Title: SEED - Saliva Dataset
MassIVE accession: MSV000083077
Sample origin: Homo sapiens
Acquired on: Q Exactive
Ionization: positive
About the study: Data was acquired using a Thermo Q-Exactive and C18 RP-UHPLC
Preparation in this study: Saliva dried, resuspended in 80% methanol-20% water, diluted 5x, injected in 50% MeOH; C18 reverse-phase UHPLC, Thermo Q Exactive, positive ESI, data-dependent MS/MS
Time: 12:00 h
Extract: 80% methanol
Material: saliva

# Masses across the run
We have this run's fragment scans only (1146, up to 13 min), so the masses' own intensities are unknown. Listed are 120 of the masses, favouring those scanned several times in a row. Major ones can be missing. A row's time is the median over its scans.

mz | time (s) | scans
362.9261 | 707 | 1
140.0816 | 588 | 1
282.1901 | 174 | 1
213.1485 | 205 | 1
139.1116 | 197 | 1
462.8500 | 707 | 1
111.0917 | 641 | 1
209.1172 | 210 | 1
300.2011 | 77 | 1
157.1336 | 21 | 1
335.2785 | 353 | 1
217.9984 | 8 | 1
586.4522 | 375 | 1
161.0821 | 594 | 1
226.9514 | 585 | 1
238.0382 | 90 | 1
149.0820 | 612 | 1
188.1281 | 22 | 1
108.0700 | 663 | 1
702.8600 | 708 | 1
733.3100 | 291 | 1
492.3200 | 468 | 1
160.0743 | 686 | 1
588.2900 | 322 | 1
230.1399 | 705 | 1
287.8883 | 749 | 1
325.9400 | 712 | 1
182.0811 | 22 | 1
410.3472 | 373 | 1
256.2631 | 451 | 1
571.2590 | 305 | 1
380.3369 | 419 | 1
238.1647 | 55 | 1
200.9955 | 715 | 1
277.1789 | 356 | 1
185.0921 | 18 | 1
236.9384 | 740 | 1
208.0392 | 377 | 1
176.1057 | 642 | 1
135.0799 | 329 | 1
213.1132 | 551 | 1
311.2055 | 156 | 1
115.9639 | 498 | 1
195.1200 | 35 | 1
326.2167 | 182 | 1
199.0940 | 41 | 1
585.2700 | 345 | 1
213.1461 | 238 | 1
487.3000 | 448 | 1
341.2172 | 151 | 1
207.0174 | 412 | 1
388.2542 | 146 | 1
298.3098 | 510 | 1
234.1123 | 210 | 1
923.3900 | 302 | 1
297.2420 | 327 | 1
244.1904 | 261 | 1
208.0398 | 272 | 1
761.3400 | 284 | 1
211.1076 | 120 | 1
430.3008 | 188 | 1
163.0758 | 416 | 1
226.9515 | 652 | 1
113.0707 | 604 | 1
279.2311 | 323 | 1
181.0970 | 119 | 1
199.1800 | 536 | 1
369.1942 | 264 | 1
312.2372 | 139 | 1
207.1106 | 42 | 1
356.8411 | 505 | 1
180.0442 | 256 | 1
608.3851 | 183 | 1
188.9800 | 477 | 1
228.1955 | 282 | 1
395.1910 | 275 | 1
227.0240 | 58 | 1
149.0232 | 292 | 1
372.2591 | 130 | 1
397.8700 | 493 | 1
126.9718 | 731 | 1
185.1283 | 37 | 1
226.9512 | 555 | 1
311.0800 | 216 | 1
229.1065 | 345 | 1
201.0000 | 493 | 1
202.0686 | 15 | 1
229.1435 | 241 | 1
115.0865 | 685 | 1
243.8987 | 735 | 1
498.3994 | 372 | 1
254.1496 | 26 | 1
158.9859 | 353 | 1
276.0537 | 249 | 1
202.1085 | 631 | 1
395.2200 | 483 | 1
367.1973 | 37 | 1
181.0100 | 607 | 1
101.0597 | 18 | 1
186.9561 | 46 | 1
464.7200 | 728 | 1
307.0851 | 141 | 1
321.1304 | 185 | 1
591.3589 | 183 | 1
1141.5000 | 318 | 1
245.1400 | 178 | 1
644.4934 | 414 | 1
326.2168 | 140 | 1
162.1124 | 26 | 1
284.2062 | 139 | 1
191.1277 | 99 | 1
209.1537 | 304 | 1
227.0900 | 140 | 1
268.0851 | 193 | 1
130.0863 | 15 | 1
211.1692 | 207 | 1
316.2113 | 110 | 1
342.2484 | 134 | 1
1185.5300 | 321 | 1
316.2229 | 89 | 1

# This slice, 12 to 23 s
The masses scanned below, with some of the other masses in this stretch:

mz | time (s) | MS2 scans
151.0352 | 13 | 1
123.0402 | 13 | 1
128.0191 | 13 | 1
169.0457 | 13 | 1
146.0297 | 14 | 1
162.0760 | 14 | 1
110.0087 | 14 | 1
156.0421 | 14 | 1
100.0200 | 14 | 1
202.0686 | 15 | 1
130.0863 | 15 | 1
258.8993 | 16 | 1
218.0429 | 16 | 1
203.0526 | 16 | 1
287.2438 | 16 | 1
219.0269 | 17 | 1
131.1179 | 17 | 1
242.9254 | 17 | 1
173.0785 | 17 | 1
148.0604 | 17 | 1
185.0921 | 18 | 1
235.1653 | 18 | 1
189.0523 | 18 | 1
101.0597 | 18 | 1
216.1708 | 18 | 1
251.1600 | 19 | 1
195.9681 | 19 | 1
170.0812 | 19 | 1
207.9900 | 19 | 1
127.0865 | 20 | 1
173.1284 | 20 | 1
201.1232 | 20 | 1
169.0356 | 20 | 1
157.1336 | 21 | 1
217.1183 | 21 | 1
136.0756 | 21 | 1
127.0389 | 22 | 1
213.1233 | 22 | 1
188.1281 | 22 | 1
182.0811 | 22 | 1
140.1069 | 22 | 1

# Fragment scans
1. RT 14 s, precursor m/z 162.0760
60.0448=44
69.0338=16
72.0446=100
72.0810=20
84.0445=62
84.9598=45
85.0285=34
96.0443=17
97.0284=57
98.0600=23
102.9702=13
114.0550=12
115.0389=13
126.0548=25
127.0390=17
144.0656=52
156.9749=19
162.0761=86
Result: Level 2: Glucosamine | C6H13NO5 | [M+H-H2O]+ | NC1C(O)OC(CO)C(O)C1O The isomer 2-amino-3,4,5,6-tetrahydroxyhexanal (NC(C=O)C(O)C(O)C(O)CO) fits about as well. Class: Organic oxygen compounds / Organooxygen compounds.
Peak assignments:
60.0448 C2H6NO+
69.0338 C4H5O+
72.0446 C3H6NO+
84.0445 C4H6NO+
85.0285 C4H5O2+
96.0443 C5H6NO+
97.0284 C5H5O2+
98.0600 C5H8NO+
114.0550 C5H8NO2+
115.0389 C5H7O3+
126.0548 C6H8NO2+
127.0390 C6H7O3+
144.0656 C6H10NO3+
162.0761 precursor

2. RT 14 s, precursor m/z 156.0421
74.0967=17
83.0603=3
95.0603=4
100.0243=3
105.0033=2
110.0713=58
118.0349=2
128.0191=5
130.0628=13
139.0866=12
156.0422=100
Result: Reads as inorganic or metal-containing ion. This scan alone may not settle the call. (p = 0.78)

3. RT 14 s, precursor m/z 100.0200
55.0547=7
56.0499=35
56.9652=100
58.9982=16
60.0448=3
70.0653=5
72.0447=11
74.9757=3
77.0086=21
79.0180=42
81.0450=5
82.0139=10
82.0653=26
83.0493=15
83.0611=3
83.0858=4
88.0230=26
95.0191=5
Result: No annotation.

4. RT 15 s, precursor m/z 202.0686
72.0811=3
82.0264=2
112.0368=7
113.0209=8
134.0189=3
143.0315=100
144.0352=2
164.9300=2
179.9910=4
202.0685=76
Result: Ion C6H13NNaO5+, likely [M+Na]+ of C6H13NO5; structure open. (p = 0.96). Likely class: Organooxygen compounds.
Peak assignments:
112.0368 C3H7NNaO2+
113.0209 C3H6NaO3+
143.0315 C4H8NaO4+
202.0685 precursor

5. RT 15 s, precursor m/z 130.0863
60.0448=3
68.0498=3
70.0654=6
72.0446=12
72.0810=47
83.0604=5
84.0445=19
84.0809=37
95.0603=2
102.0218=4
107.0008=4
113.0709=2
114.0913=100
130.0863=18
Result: The ion is C6H12NO2+. (p = 1.00). Likely class: Carboxylic acids and derivatives.
Peak assignments:
70.0654 C4H8N+
72.0446 C3H6NO+
72.0810 C4H10N+
84.0445 C4H6NO+
84.0809 C5H10N+
130.0863 precursor

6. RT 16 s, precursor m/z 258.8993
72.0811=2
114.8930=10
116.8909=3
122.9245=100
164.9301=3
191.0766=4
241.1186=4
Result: Reads as inorganic or metal-containing ion. (p = 0.80)

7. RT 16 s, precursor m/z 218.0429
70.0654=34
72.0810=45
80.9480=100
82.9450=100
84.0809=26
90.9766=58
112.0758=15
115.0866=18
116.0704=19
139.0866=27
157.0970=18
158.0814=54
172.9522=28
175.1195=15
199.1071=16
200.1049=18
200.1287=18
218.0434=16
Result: Elutes with scan 4, and together they fit one molecule, C6H13NO5, as [M+Na]+ there and [M+K]+ here. Going by this scan only: Unassigned.

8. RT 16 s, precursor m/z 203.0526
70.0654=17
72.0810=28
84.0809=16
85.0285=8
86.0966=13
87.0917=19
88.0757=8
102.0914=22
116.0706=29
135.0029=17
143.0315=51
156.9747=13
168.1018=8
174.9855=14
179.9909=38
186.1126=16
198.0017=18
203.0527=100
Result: Neutral losses: C2H4O2 to 143.0315.

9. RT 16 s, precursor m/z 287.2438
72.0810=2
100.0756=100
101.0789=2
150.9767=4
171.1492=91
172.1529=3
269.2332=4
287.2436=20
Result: Likely N1,N12-Diacetylspermine, CC(=O)NCCCNCCCCNCCCNC(C)=O (C14H30N4O2, [M+H]+). (p = 0.73). Likely class: Carboximidic acids and derivatives.
Candidates for C14H30N4O2 [M+H]+, with the chance of each:
N1,N12-Diacetylspermine, CC(=O)NCCCNCCCCNCCCNC(C)=O (0.73)
other (0.27)
Peak assignments:
100.0756 C5H10NO+ (*CCCNC(C)=O)
171.1492 C9H19N2O+ (*CCCCNCCCNC(C)=O)
269.2332 C14H29N4O+
287.2436 precursor

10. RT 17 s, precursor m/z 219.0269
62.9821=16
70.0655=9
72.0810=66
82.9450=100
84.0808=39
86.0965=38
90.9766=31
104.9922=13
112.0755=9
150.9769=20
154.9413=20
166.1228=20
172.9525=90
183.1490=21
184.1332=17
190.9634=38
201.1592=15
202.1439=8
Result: Low-mass fragments fit 70.0655 C4H8N+.

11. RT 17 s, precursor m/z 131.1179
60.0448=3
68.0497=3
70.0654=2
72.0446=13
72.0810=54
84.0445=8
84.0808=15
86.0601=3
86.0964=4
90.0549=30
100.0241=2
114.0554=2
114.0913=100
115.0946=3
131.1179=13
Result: Putatively N-acetylputrescine (C6H14N2O, [M+H]+): CC(=O)NCCCCN. Belongs to Carboximidic acids and derivatives.
Peak assignments:
60.0448 C2H6NO+
72.0446 C3H6NO+
72.0810 C4H10N+ (*CCCCN)
84.0808 C5H10N+
86.0964 C5H12N+
114.0913 C6H12NO+
131.1179 precursor

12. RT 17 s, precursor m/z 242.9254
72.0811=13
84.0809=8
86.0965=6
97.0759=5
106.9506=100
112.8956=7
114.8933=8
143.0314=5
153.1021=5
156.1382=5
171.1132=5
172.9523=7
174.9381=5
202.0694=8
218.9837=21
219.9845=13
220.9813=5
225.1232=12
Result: Reads as inorganic or metal-containing ion. (p = 0.80)

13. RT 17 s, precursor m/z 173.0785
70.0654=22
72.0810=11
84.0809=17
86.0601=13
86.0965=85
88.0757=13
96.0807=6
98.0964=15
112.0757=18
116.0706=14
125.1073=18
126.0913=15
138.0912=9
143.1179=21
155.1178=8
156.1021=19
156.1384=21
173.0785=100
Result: Low-mass fragments fit 116.0706 C5H10NO2+, 96.0807 C6H10N+, 70.0654 C4H8N+.

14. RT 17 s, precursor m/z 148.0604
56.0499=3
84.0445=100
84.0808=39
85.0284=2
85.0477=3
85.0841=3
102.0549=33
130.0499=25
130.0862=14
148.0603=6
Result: [M+H]+ of C5H9NO4. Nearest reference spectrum glutamic acid, C(CC(=O)O)C(N)C(=O)O; the fit is partial, so an isomer is as likely. Belongs to Carboxylic acids and derivatives.
Peak assignments:
56.0499 C3H6N+
84.0445 C4H6NO+
85.0284 C4H5O2+
102.0549 C4H8NO2+
130.0499 C5H8NO3+
148.0603 precursor

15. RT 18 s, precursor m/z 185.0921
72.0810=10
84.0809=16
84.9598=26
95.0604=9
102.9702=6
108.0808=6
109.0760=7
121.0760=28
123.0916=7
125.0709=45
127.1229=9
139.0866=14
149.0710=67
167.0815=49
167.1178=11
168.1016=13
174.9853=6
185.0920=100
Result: The ion is C8H13N2O3+. (p = 0.99).
Peak assignments:
72.0810 C4H10N+
84.0809 C5H10N+
95.0604 C5H7N2+
108.0808 C7H10N+
109.0760 C6H9N2+
121.0760 C7H9N2+
123.0916 C7H11N2+
125.0709 C6H9N2O+
139.0866 C7H11N2O+
149.0710 C8H9N2O+
167.0815 C8H11N2O2+
185.0920 precursor

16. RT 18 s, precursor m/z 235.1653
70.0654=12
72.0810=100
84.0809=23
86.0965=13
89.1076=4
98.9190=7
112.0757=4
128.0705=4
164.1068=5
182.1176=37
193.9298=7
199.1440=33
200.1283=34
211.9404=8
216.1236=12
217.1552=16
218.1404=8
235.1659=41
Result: Ion C10H23N2O4+, likely [M+H]+ of C10H22N2O4; structure open. (p = 0.96). Likely class: Organooxygen compounds.
Candidates for C10H22N2O4 [M+H]+, with the chance of each:
CC(O)C(O)C(O)C(=O)CNCCCCN (in silico) (0.06)
CC1OC(O)C(NCCCCN)C(O)C1O (in silico) (0.06)
CC1OC(NCCCCN)C(O)C(O)C1O (in silico) (0.03)
other (0.85)
Peak assignments:
70.0654 C4H8N+
72.0810 C4H10N+
84.0809 C5H10N+
86.0965 C5H12N+
89.1076 C4H13N2+
112.0757 C6H10NO+
128.0705 C6H10NO2+
164.1068 C10H14NO+
182.1176 C10H16NO2+
199.1440 C10H19N2O2+
200.1283 C10H18NO3+
217.1552 C10H21N2O3+
235.1659 precursor

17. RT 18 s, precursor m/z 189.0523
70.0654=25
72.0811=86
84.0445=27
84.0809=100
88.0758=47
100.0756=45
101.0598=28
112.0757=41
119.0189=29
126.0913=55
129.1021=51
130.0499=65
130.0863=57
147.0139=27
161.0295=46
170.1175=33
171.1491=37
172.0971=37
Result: Low-mass fragments fit 130.0499 C5H8NO3+, 112.0757 C6H10NO+, 101.0598 C5H9O2+, 100.0756 C5H10NO+, 84.0809 C5H10N+, 84.0445 C4H6NO+, 72.0811 C4H10N+, 70.0654 C4H8N+.

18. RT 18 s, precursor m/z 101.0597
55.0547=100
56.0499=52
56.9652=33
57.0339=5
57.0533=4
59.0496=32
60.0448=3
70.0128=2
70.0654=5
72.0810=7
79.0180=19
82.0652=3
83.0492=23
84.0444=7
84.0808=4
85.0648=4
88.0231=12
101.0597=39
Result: Ion C5H9O2+, likely [M+H]+ of C5H8O2; structure open. (p = 0.96).
Candidates for C5H8O2 [M+H]+, with the chance of each:
5-valerolactone, O=C1CCCCO1 (0.24)
4-pentenoic acid, C=CCCC(=O)O (0.05)
Gamma-Valerolactone, CC1CCC(=O)O1 (0.05)
Glutaraldehyde, O=CCCCC=O (0.03)
other (0.63)
Peak assignments:
55.0547 C4H7+
57.0339 C3H5O+
59.0496 C3H7O+
83.0492 C5H7O+
101.0597 precursor

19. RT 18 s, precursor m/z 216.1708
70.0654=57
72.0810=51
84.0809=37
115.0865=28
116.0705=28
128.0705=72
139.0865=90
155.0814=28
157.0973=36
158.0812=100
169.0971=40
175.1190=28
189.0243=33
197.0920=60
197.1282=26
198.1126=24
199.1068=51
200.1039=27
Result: Ion formula probably C10H22N3O2+. Another ion of the same compound would help confirm this.

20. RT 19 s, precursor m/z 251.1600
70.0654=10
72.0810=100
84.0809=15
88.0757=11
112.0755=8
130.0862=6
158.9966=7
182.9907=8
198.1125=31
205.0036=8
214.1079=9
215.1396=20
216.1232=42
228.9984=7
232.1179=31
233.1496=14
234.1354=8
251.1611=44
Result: Ion C10H23N2O5+, likely [M+H]+ of C10H22N2O5; structure open. (p = 0.93).
Peak assignments:
70.0654 C4H8N+
72.0810 C4H10N+
84.0809 C5H10N+
88.0757 C4H10NO+
112.0755 C6H10NO+
130.0862 C6H12NO2+
198.1125 C10H16NO3+
215.1396 C10H19N2O3+
216.1232 C10H18NO4+
233.1496 C10H21N2O4+
251.1611 precursor

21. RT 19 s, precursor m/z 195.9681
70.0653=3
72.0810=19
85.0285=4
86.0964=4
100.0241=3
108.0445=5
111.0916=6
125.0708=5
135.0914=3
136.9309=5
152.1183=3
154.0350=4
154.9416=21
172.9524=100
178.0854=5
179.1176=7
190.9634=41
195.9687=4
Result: Reads as inorganic or metal-containing ion. This scan alone may not settle the call. (p = 0.78)

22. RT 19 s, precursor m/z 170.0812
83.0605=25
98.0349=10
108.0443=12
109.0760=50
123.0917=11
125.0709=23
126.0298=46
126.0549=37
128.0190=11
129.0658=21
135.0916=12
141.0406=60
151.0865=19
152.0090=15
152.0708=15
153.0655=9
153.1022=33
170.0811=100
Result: Ion formula probably C8H12NO3+.

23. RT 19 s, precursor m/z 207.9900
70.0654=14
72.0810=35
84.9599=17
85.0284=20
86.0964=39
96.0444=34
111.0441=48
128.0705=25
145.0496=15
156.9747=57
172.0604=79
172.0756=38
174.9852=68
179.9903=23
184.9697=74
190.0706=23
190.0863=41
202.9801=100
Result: Low-mass fragments fit 85.0284 C4H5O2+.

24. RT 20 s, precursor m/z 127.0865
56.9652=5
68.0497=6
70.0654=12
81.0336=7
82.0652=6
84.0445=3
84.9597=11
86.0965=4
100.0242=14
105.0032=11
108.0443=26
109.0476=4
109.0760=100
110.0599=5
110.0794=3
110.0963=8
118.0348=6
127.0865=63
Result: Ion C6H11N2O+, likely [M+H]+ of C6H10N2O; structure open. (p = 0.89).
Peak assignments:
68.0497 C4H6N+
70.0654 C4H8N+
81.0336 C5H5O+
82.0652 C5H8N+
109.0760 C6H9N2+
110.0599 C6H8NO+
127.0865 precursor

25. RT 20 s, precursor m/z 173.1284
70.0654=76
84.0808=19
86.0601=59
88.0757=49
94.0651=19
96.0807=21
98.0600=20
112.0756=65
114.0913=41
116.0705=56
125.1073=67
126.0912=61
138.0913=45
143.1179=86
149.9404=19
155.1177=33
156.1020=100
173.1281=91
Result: Ion C8H17N2O2+, likely [M+H]+ of C8H16N2O2; structure open. (p = 0.81).
Peak assignments:
70.0654 C4H8N+
84.0808 C5H10N+
86.0601 C4H8NO+
88.0757 C4H10NO+
94.0651 C6H8N+
96.0807 C6H10N+
98.0600 C5H8NO+
112.0756 C6H10NO+
114.0913 C6H12NO+
116.0705 C5H10NO2+
125.1073 C7H13N2+
126.0912 C7H12NO+
138.0913 C8H12NO+
143.1179 C7H15N2O+
155.1177 C8H15N2O+
156.1020 C8H14NO2+
173.1281 precursor

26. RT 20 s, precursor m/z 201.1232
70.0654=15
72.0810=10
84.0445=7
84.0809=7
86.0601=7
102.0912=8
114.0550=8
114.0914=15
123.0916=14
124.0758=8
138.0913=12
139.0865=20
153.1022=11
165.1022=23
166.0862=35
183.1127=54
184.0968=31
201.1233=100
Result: Ion C9H17N2O3+, likely [M+H]+ of C9H16N2O3; structure open. (p = 0.71).
Peak assignments:
70.0654 C4H8N+
72.0810 C4H10N+
84.0445 C4H6NO+
84.0809 C5H10N+
86.0601 C4H8NO+
102.0912 C5H12NO+
114.0550 C5H8NO2+
114.0914 C6H12NO+
123.0916 C7H11N2+
124.0758 C7H10NO+
138.0913 C8H12NO+
139.0865 C7H11N2O+
153.1022 C8H13N2O+
165.1022 C9H13N2O+
166.0862 C9H12NO2+
183.1127 C9H15N2O2+
184.0968 C9H14NO3+
201.1233 precursor

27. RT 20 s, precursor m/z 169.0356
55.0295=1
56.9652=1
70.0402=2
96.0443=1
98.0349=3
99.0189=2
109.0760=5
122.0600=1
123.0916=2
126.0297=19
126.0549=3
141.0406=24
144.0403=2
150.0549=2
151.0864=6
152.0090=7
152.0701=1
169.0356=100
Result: Likely Uric acid, O=c1[nH]c(=O)c2[nH]c(O)nc2[nH]1 (C5H4N4O3, [M+H]+). (p = 0.86). Likely class: Imidazopyrimidines.
Candidates for C5H4N4O3 [M+H]+, with the chance of each:
Uric acid, O=c1[nH]c(=O)c2[nH]c(O)nc2[nH]1 (0.86)
2,4-dihydro-1H-pyrazolo[4,3-d]pyrimidine-3,5,7-trione, O=c1[nH]c(=O)c2[nH][nH]c(=O)c2[nH]1 (0.04)
other (0.10)
Peak assignments:
55.0295 C2H3N2+
98.0349 C3H4N3O+
99.0189 C3H3N2O2+
126.0297 C4H4N3O2+
141.0406 C4H5N4O2+
169.0356 precursor

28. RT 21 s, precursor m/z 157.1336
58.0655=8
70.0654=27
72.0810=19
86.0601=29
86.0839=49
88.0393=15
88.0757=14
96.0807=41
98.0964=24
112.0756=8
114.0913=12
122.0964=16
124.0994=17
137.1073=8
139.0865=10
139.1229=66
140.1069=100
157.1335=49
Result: Ion C8H17N2O+, likely [M+H]+ of C8H16N2O; structure open. (p = 0.79).
Peak assignments:
58.0655 C3H8N+
70.0654 C4H8N+
72.0810 C4H10N+
86.0601 C4H8NO+
88.0757 C4H10NO+
96.0807 C6H10N+
98.0964 C6H12N+
112.0756 C6H10NO+
114.0913 C6H12NO+
122.0964 C8H12N+
139.1229 C8H15N2+
140.1069 C8H14NO+
157.1335 precursor

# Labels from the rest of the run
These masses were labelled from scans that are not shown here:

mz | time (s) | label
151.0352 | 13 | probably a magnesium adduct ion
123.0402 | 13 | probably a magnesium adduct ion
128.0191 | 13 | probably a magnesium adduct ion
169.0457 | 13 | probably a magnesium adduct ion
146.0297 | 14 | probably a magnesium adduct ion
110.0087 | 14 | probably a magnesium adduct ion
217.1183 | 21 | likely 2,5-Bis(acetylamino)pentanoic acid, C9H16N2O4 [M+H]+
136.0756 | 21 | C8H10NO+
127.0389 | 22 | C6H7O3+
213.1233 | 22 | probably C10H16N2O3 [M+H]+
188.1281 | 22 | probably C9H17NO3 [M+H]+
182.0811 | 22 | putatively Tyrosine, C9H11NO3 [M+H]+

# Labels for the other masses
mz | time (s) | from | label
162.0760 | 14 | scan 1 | putatively Glucosamine or an isomer, C6H13NO5 [M+H-H2O]+
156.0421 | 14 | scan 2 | probably an inorganic or metal-containing ion
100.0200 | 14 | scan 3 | unassigned
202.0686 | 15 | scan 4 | probably C6H13NO5 [M+Na]+
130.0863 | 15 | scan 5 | C6H12NO2+
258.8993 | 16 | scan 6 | probably an inorganic or metal-containing ion
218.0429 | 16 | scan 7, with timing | probably [M+K]+ of the molecule that gives 202.0686 (C6H13NO5)
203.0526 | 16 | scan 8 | unassigned
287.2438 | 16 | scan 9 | likely N1,N12-Diacetylspermine, C14H30N4O2 [M+H]+
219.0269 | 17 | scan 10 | unassigned
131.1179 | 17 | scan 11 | putatively N-acetylputrescine, C6H14N2O [M+H]+
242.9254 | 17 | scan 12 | probably an inorganic or metal-containing ion
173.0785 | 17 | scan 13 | unassigned
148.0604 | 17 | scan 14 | tentatively glutamic acid or an isomer, C5H9NO4 [M+H]+
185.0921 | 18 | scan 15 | C8H13N2O3+
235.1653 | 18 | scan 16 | probably C10H22N2O4 [M+H]+
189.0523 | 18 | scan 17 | unassigned
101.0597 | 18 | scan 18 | probably C5H8O2 [M+H]+
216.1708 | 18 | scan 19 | tentatively C10H22N3O2+
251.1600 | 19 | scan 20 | probably C10H22N2O5 [M+H]+
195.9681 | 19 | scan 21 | probably an inorganic or metal-containing ion
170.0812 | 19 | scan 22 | tentatively C8H12NO3+
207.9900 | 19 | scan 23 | unassigned
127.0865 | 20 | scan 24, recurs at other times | probably C6H10N2O [M+H]+ (perhaps background, or a peak's tail)
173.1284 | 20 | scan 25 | probably C8H16N2O2 [M+H]+
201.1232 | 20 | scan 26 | probably C9H16N2O3 [M+H]+
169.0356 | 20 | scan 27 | likely Uric acid, C5H4N4O3 [M+H]+
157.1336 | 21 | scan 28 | probably C8H16N2O [M+H]+
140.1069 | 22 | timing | probably [M+H-NH3]+ of the molecule that gives 157.1336 (C8H16N2O)

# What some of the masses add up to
- At 15 s, 2 masses probably come from one molecule, C6H13NO5: 202.0686 [M+Na]+ and 218.0429 [M+K]+.
- At 21 s, 2 masses probably come from one molecule, C8H16N2O: 157.1336 [M+H]+ and 140.1069 [M+H-NH3]+.